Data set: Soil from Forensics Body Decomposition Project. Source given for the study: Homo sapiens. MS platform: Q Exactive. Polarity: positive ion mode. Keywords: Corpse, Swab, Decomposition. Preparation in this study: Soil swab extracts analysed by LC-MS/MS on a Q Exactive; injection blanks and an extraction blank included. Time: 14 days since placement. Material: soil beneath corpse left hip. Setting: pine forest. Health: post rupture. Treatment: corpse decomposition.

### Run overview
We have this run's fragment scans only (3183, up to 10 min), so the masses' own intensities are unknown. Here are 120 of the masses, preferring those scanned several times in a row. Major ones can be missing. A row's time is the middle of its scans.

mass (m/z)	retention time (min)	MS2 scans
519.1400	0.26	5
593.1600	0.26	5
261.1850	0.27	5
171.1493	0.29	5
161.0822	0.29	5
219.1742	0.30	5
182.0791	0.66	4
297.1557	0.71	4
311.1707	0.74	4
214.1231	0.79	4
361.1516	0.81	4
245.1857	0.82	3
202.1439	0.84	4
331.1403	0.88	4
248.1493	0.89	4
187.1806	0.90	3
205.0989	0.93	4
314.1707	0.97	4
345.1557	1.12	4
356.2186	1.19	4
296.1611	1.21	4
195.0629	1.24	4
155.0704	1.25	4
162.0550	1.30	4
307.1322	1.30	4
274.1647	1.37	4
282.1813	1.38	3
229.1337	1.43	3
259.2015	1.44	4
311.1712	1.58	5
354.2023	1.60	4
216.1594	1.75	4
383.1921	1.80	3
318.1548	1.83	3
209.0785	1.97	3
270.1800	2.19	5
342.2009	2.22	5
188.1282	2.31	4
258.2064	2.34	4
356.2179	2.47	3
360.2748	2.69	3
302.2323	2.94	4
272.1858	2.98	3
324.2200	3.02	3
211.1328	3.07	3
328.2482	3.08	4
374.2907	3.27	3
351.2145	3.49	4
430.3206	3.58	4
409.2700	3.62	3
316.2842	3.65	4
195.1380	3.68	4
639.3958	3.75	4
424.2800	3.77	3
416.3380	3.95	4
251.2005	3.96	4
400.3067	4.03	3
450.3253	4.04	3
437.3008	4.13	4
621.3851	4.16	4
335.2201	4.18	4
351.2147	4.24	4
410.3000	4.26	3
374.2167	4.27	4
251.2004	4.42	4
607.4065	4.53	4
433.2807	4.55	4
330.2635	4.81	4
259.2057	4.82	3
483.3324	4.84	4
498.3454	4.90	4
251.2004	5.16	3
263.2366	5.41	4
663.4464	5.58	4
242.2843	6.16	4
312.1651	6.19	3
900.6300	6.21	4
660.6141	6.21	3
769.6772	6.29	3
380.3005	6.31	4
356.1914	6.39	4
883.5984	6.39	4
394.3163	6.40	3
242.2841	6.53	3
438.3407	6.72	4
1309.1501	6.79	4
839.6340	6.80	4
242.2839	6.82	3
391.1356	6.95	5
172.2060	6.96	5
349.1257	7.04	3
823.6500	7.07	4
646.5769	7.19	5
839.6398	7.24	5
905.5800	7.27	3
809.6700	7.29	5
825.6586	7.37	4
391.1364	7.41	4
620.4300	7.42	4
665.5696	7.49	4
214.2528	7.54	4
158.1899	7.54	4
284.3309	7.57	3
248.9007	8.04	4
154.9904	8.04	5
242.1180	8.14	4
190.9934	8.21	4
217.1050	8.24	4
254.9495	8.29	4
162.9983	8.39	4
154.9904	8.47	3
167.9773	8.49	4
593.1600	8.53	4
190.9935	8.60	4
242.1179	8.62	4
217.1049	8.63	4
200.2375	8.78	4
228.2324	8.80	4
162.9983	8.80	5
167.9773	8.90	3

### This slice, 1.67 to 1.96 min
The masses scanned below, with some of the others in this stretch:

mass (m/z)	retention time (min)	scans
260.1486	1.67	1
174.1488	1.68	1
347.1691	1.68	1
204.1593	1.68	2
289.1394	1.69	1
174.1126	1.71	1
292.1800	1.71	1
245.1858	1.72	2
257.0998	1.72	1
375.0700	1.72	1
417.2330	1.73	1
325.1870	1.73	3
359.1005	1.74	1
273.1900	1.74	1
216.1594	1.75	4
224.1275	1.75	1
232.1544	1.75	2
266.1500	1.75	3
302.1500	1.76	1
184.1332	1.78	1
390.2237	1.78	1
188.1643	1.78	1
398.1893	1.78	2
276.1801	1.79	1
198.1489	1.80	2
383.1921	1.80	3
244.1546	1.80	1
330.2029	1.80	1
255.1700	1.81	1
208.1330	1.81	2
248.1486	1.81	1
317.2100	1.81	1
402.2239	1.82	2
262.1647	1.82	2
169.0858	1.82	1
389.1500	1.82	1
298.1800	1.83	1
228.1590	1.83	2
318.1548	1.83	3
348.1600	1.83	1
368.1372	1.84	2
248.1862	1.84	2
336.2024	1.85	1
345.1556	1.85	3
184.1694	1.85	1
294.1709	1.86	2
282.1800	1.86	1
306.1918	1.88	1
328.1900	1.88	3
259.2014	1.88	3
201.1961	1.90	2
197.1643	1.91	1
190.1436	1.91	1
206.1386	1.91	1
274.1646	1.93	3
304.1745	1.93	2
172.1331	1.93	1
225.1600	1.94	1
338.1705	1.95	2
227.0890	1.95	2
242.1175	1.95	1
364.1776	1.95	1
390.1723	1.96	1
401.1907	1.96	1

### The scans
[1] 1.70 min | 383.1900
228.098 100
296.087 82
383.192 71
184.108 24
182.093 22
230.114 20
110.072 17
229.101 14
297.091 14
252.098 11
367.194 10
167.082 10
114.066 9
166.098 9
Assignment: C17H27N4O6+; most likely C17H26N4O6 as [M+H]+. No structure assigned.
Peaks:
110.072 C5H8N3+
114.066 C4H8N3O+
166.098 C8H12N3O+
167.082 C8H11N2O2+
182.093 C8H12N3O2+
184.108 C8H14N3O2+
228.098 C9H14N3O4+
230.114 C9H16N3O4+
252.098 C11H14N3O4+
296.087 C12H14N3O6+
383.192 precursor

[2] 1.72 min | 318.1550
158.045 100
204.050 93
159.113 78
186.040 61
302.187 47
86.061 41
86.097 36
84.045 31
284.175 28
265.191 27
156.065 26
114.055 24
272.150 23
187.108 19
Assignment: Ion formula probably C14H24NO7+.
Peaks:
84.045 C4H6NO+
86.061 C4H8NO+
86.097 C5H12N+
114.055 C5H8NO2+
156.065 C7H10NO3+
158.045 C6H8NO4+
186.040 C7H8NO5+
204.050 C7H10NO6+
272.150 C13H22NO5+

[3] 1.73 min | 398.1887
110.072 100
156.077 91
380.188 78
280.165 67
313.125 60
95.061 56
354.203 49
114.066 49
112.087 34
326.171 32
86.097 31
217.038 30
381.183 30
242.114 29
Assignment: Fragments with one fitting formula: 156.077 C6H10N3O2+, 114.066 C4H8N3O+, 112.087 C5H10N3+, 110.072 C5H8N3+, 95.061 C5H7N2+, 86.097 C5H12N+. No formula scored well. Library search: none.

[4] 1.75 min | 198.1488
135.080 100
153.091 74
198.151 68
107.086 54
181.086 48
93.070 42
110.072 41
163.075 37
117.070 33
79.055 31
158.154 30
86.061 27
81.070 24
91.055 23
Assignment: Neutral losses: C2H7N to 153.091, C3H9NO2 to 107.086. Candidate ion formulas, none certain: C11H20NO2+ 0.88. Assuming C11H20NO2+: peaks explained: 153.091 C9H13O2+, 135.080 C9H11O+, 117.070 C9H9+, 107.086 C8H11+, 93.070 C7H9+, 91.055 C7H7+, 86.061 C4H8NO+, 81.070 C6H9+, 79.055 C6H7+. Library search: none.

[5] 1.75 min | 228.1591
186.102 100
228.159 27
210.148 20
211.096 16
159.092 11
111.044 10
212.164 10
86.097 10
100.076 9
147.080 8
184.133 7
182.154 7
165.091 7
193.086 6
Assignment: Ion formula probably C12H22NO3+. Some main peaks are unassigned, so the spectrum may be mixed.

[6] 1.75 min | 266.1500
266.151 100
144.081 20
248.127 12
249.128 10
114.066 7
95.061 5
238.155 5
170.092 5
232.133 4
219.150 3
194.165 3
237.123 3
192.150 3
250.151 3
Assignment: C13H20N3O3+; most likely C13H19N3O3 as [M+H]+. No structure assigned. This scan alone may not settle the call.
Peaks:
95.061 C5H7N2+
114.066 C4H8N3O+
144.081 C10H10N+
170.092 C7H12N3O2+
192.150 C11H18N3+
194.165 C11H20N3+
237.123 C12H17N2O3+
238.155 C12H20N3O2+
266.151 precursor

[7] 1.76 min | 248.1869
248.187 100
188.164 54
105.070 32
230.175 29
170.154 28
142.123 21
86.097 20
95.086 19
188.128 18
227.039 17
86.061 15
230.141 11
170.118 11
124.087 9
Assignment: Fragments with one fitting formula: 142.123 C8H16NO+, 124.087 C6H10N3+, 86.097 C5H12N+, 86.061 C4H8NO+. No formula scored well. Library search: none.

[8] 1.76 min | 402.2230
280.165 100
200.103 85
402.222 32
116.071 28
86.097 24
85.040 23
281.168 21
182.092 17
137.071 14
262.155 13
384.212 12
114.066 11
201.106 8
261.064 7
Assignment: Candidate ion formulas, none certain: C18H32N3O7+ 0.89. If right, neutral C18H31N3O7, [M+H]+. Assuming C18H32N3O7+: peaks explained: 280.165 C14H22N3O3+, 200.103 C8H14N3O3+, 182.092 C8H12N3O2+, 137.071 C7H9N2O+, 116.071 C5H10NO2+, 114.066 C4H8N3O+, 86.097 C5H12N+, 85.040 C3H5N2O+. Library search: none.

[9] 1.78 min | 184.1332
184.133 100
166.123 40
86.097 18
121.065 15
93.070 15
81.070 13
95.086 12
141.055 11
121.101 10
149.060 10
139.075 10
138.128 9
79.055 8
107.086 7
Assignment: Ion formula C10H18NO2+; adduct and structure open.
Peaks:
79.055 C6H7+
81.070 C6H9+
93.070 C7H9+
95.086 C7H11+
107.086 C8H11+
121.065 C8H9O+
139.075 C8H11O2+
166.123 C10H16NO+
184.133 precursor

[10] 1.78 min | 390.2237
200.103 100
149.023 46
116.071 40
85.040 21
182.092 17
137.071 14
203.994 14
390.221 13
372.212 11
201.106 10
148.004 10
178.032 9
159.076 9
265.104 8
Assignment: Fragments with one fitting formula: 159.076 C6H11N2O3+, 137.071 C7H9N2O+, 116.071 C5H10NO2+, 85.040 C3H5N2O+. No formula scored well. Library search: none.

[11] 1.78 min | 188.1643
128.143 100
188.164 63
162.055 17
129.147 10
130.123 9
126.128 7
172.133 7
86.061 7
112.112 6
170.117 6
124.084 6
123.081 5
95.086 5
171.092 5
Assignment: C10H22NO2+; most likely C10H21NO2 as [M+H]+. No structure assigned.
Peaks:
86.061 C4H8NO+
95.086 C7H11+
112.112 C7H14N+
126.128 C8H16N+
128.143 C8H18N+
130.123 C7H16NO+
172.133 C9H18NO2+
188.164 precursor

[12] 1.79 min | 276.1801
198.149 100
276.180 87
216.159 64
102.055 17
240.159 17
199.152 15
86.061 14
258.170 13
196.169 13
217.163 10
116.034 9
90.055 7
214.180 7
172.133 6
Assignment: C13H26NO5+; most likely C13H25NO5 as [M+H]+. No structure assigned.
Peaks:
86.061 C4H8NO+
90.055 C3H8NO2+
102.055 C4H8NO2+
116.034 C4H6NO3+
172.133 C9H18NO2+
196.169 C12H22NO+
198.149 C11H20NO2+
214.180 C12H24NO2+
216.159 C11H22NO3+
240.159 C13H22NO3+
258.170 C13H24NO4+
276.180 precursor

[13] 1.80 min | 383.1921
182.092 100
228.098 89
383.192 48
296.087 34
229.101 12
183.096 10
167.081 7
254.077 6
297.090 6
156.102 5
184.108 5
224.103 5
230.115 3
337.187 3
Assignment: C17H27N4O6+; most likely C17H26N4O6 as [M+H]+. No structure assigned.
Peaks:
156.102 C8H14NO2+
167.081 C8H11N2O2+
182.092 C8H12N3O2+
184.108 C8H14N3O2+
224.103 C10H14N3O3+
228.098 C9H14N3O4+
254.077 C10H12N3O5+
296.087 C12H14N3O6+
383.192 precursor

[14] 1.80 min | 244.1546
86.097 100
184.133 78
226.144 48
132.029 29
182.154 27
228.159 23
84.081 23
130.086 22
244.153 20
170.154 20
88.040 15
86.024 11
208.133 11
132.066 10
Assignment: Ion formula C12H22NO4+; adduct and structure open.
Peaks:
84.081 C5H10N+
86.024 C3H4NO2+
86.097 C5H12N+
88.040 C3H6NO2+
130.086 C6H12NO2+
132.029 C4H6NO4+
132.066 C5H10NO3+
170.154 C10H20NO+
182.154 C11H20NO+
184.133 C10H18NO2+
208.133 C12H18NO2+
226.144 C12H20NO3+
244.153 precursor

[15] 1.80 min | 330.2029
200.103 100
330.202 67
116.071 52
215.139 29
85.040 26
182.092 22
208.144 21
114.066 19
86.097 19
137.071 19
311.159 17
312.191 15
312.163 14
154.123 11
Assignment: Ion formula probably C15H28N3O5+. The call may need more than this one scan.
Candidates for C15H27N3O5 [M+H]+, with the chance of each:
Thr-Pro-Ile, CCC(C)C(NC(=O)C1CCCN1C(=O)C(N)C(C)O)C(=O)O 0.16
Thr-Pro-Leu, CC(C)CC(NC(=O)C1CCCN1C(=O)C(N)C(C)O)C(=O)O 0.03
not listed 0.81
Peaks:
85.040 C3H5N2O+
86.097 C5H12N+
114.066 C4H8N3O+
116.071 C5H10NO2+
137.071 C7H9N2O+
154.123 C9H16NO+
182.092 C8H12N3O2+
200.103 C8H14N3O3+
208.144 C11H18N3O+
215.139 C10H19N2O3+
312.191 C15H26N3O4+
330.202 precursor

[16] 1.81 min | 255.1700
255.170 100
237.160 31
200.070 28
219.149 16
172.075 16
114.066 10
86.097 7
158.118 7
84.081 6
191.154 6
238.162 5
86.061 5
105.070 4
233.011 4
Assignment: Ion formula probably C13H23N2O3+.
Peaks:
84.081 C5H10N+
86.061 C4H8NO+
86.097 C5H12N+
105.070 C8H9+
158.118 C8H16NO2+
191.154 C12H19N2+
219.149 C13H19N2O+
237.160 C13H21N2O2+
255.170 precursor

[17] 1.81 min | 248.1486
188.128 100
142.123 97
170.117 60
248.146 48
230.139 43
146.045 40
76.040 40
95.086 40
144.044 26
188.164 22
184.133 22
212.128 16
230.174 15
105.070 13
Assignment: C11H22NO5+; most likely C11H21NO5 as [M+H]+. No structure assigned.
Candidates for C11H21NO5 [M+H]+, with the chance of each:
CCCCCC(O)C(CC(=O)O)NCC(=O)O (in silico) 0.12
CCCCC(O)CC(CC(=O)O)NCC(=O)O (in silico) 0.03
not listed 0.85
Peaks:
76.040 C2H6NO2+
95.086 C7H11+
105.070 C8H9+
142.123 C8H16NO+
146.045 C5H8NO4+
170.117 C9H16NO2+
184.133 C10H18NO2+
188.128 C9H18NO3+
212.128 C11H18NO3+
230.139 C11H20NO4+

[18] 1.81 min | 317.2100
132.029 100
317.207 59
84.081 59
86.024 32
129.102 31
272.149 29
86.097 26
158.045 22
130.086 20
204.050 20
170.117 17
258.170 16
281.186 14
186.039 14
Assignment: Fragments with one fitting formula: 129.102 C6H13N2O+, 86.097 C5H12N+, 86.024 C3H4NO2+, 84.081 C5H10N+. No formula scored well. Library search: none.

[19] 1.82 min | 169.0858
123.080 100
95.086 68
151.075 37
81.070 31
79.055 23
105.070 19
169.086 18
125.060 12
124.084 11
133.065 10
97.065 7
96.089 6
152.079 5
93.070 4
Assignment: Ion formula C9H13O3+; adduct and structure open.
Peaks:
79.055 C6H7+
81.070 C6H9+
95.086 C7H11+
97.065 C6H9O+
105.070 C8H9+
123.080 C8H11O+
125.060 C7H9O2+
133.065 C9H9O+
151.075 C9H11O2+
169.086 precursor

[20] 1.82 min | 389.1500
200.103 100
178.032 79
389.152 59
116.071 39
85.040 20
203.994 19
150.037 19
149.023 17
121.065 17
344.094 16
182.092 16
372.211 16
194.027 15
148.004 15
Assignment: Neutral losses: C2H7N to 344.094. Fragments with one fitting formula: 121.065 C8H9O+, 116.071 C5H10NO2+, 85.040 C3H5N2O+. No formula scored well. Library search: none.

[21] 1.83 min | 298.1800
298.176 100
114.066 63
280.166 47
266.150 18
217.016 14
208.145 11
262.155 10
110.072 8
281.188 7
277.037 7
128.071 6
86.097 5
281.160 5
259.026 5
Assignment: Fragments with one fitting formula: 128.071 C6H10NO2+, 110.072 C5H8N3+, 86.097 C5H12N+. No formula scored well. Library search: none.

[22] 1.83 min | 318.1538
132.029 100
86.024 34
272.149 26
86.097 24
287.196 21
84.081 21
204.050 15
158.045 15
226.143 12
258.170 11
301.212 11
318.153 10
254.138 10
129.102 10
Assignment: C14H24NO7+; most likely C14H23NO7 as [M+H]+. No structure assigned.
Peaks:
84.081 C5H10N+
86.024 C3H4NO2+
86.097 C5H12N+
132.029 C4H6NO4+
158.045 C6H8NO4+
204.050 C7H10NO6+
226.143 C12H20NO3+
254.138 C13H20NO4+
272.149 C13H22NO5+
318.153 precursor

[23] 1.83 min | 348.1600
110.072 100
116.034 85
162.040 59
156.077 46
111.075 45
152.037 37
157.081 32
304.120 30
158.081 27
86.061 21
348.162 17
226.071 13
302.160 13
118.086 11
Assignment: Fragments with one fitting formula: 158.081 C7H12NO3+, 156.077 C6H10N3O2+, 118.086 C5H12NO2+, 116.034 C4H6NO3+, 110.072 C5H8N3+, 86.061 C4H8NO+. No formula scored well. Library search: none.

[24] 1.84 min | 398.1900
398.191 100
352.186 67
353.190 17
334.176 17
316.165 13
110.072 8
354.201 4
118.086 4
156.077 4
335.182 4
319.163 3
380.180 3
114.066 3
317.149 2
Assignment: Ion formula probably C18H28N3O7+.
Peaks:
110.072 C5H8N3+
118.086 C5H12NO2+
156.077 C6H10N3O2+
316.165 C17H22N3O3+
334.176 C17H24N3O4+
352.186 C17H26N3O5+
398.191 precursor

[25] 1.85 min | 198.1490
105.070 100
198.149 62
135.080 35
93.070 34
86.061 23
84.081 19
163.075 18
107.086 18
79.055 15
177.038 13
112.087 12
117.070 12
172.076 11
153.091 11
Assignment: Ion formula C11H20NO2+; adduct and structure open.
Peaks:
79.055 C6H7+
93.070 C7H9+
105.070 C8H9+
107.086 C8H11+
117.070 C9H9+
135.080 C9H11O+
153.091 C9H13O2+
198.149 precursor

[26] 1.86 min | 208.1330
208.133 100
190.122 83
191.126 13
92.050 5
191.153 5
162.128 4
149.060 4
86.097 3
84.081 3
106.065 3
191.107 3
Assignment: Ion formula C12H18NO2+; adduct and structure open.
Peaks:
92.050 C6H6N+
149.060 C9H9O2+
162.128 C11H16N+
190.122 C12H16NO+
208.133 precursor

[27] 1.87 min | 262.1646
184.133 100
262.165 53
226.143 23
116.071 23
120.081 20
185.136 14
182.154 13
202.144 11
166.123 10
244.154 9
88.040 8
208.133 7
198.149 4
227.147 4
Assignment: Ion formula C12H24NO5+; adduct and structure open.
Peaks:
88.040 C3H6NO2+
116.071 C5H10NO2+
120.081 C8H10N+
166.123 C10H16NO+
182.154 C11H20NO+
184.133 C10H18NO2+
198.149 C11H20NO2+
202.144 C10H20NO3+
208.133 C12H18NO2+
226.143 C12H20NO3+
244.154 C12H22NO4+
262.165 precursor

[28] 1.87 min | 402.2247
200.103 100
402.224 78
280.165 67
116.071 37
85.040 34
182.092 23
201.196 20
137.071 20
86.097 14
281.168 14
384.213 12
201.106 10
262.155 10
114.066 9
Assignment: Fragments with one fitting formula: 116.071 C5H10NO2+, 114.066 C4H8N3O+, 86.097 C5H12N+, 85.040 C3H5N2O+. Candidate ion formulas, none certain: C18H32N3O7+ 0.12. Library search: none.

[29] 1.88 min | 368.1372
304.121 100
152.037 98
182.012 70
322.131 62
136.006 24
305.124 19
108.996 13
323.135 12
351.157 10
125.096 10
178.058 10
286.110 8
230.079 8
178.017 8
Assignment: C14H26NO8S+; most likely C14H25NO8S as [M+H]+. No structure assigned.
Candidates for C14H25NO8S [M+H]+, with the chance of each:
O=C(O)CCCCCCCC(=O)CC(NCCS(=O)(=O)O)C(=O)O (in silico) 0.16
not listed 0.84
Peaks:
108.996 C2H5O3S+
136.006 C3H6NO3S+
152.037 C4H10NO3S+
178.017 C5H8NO4S+
182.012 C4H8NO5S+
286.110 C13H20NO4S+
304.121 C13H22NO5S+
322.131 C13H24NO6S+

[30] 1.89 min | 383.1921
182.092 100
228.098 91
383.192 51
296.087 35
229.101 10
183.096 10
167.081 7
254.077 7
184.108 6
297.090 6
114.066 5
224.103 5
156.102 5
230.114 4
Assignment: C17H27N4O6+; most likely C17H26N4O6 as [M+H]+. No structure assigned.
Peaks:
114.066 C4H8N3O+
156.102 C8H14NO2+
167.081 C8H11N2O2+
182.092 C8H12N3O2+
184.108 C8H14N3O2+
224.103 C10H14N3O3+
228.098 C9H14N3O4+
230.114 C9H16N3O4+
254.077 C10H12N3O5+
296.087 C12H14N3O6+
383.192 precursor

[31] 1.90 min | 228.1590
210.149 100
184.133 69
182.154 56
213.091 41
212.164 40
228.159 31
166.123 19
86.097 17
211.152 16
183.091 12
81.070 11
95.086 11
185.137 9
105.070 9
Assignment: Ion formula C12H22NO3+; adduct and structure open.
Peaks:
81.070 C6H9+
86.097 C5H12N+
95.086 C7H11+
105.070 C8H9+
166.123 C10H16NO+
182.154 C11H20NO+
184.133 C10H18NO2+
210.149 C12H20NO2+
228.159 precursor

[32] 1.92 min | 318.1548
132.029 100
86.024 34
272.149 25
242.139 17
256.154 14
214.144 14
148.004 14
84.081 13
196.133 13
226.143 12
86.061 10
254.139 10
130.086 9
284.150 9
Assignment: C14H24NO7+; most likely C14H23NO7 as [M+H]+. No structure assigned.
Peaks:
84.081 C5H10N+
86.024 C3H4NO2+
86.061 C4H8NO+
130.086 C6H12NO2+
132.029 C4H6NO4+
196.133 C11H18NO2+
214.144 C11H20NO3+
226.143 C12H20NO3+
242.139 C12H20NO4+
254.139 C13H20NO4+
256.154 C13H22NO4+
272.149 C13H22NO5+

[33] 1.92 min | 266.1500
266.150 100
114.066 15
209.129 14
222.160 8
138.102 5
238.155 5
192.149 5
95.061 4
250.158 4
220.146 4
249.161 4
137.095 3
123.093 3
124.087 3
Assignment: Ion formula probably C13H20N3O3+.
Peaks:
95.061 C5H7N2+
114.066 C4H8N3O+
124.087 C6H10N3+
137.095 C7H11N3+•
138.102 C7H12N3+
192.149 C11H18N3+
209.129 C11H17N2O2+
220.146 C12H18N3O+
222.160 C12H20N3O+
238.155 C12H20N3O2+
266.150 precursor

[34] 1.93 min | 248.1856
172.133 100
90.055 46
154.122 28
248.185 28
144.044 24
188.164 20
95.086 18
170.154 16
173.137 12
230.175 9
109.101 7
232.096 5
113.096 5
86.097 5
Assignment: Ion formula C12H26NO4+; adduct and structure open. Another ion of the same compound would help confirm this.
Peaks:
86.097 C5H12N+
90.055 C3H8NO2+
95.086 C7H11+
109.101 C8H13+
113.096 C7H13O+
154.122 C9H16NO+
170.154 C10H20NO+
172.133 C9H18NO2+
188.164 C10H22NO2+
230.175 C12H24NO3+
248.185 precursor

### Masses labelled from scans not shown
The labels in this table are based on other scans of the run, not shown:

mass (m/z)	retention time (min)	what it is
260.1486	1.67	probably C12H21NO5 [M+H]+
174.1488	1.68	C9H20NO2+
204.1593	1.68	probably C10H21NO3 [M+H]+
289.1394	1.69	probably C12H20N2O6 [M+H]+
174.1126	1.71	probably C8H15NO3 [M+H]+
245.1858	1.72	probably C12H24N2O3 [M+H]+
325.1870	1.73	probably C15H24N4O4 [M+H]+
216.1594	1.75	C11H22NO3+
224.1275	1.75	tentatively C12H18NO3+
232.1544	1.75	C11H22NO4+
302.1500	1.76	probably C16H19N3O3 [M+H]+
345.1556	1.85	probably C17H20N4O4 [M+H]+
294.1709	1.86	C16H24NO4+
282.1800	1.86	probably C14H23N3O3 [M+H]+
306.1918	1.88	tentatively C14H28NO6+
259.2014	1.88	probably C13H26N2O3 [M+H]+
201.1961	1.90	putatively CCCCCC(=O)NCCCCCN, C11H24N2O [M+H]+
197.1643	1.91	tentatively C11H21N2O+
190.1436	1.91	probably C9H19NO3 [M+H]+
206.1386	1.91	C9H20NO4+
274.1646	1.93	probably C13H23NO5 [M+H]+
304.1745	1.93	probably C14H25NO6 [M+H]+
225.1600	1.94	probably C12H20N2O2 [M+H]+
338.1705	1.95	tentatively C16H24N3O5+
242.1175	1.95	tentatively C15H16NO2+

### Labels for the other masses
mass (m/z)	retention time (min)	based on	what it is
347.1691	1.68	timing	probably [M+Na]+ of the molecule that gives 325.1870 (C15H24N4O4)
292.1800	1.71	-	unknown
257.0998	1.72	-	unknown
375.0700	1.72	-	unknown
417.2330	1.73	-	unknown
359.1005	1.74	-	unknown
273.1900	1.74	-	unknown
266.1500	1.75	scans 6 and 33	probably C13H19N3O3 [M+H]+
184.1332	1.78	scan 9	C10H18NO2+
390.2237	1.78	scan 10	unknown
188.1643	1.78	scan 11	probably C10H21NO2 [M+H]+
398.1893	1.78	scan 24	tentatively C18H28N3O7+
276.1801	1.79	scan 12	probably C13H25NO5 [M+H]+
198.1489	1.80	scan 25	C11H20NO2+
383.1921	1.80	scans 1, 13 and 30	probably C17H26N4O6 [M+H]+
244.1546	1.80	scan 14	C12H22NO4+
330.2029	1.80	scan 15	tentatively C15H28N3O5+
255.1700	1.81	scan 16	tentatively C13H23N2O3+
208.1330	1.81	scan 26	C12H18NO2+
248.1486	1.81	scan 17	probably C11H21NO5 [M+H]+
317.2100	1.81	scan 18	unknown
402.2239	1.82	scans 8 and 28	unknown
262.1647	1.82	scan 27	C12H24NO5+
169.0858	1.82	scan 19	C9H13O3+
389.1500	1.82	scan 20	unknown
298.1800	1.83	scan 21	unknown
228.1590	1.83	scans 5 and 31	tentatively C12H22NO3+ (the spectrum may be mixed)
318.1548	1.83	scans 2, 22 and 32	probably C14H23NO7 [M+H]+
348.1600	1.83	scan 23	unknown
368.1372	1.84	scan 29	probably C14H25NO8S [M+H]+
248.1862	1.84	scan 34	probably C12H26NO4+
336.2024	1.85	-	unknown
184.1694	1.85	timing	probably [M+H-NH3]+ of the molecule that gives 201.1961 (putatively CCCCCC(=O)NCCCCCN)
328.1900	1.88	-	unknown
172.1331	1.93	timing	probably [M+H-H2O]+ of the molecule that gives 190.1436 (C9H19NO3)
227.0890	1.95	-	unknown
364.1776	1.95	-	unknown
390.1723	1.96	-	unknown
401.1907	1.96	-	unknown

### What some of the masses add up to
- At 1.73 min, 2 masses probably come from one molecule, C15H24N4O4: 325.1870 [M+H]+ and 347.1691 [M+Na]+.
- At 1.90 min, 2 masses probably come from one molecule, putatively CCCCCC(=O)NCCCCCN (C11H24N2O): 201.1961 [M+H]+ and 184.1694 [M+H-NH3]+.
- At 1.91 min, 2 masses probably come from one molecule, C9H19NO3: 190.1436 [M+H]+ and 172.1331 [M+H-H2O]+.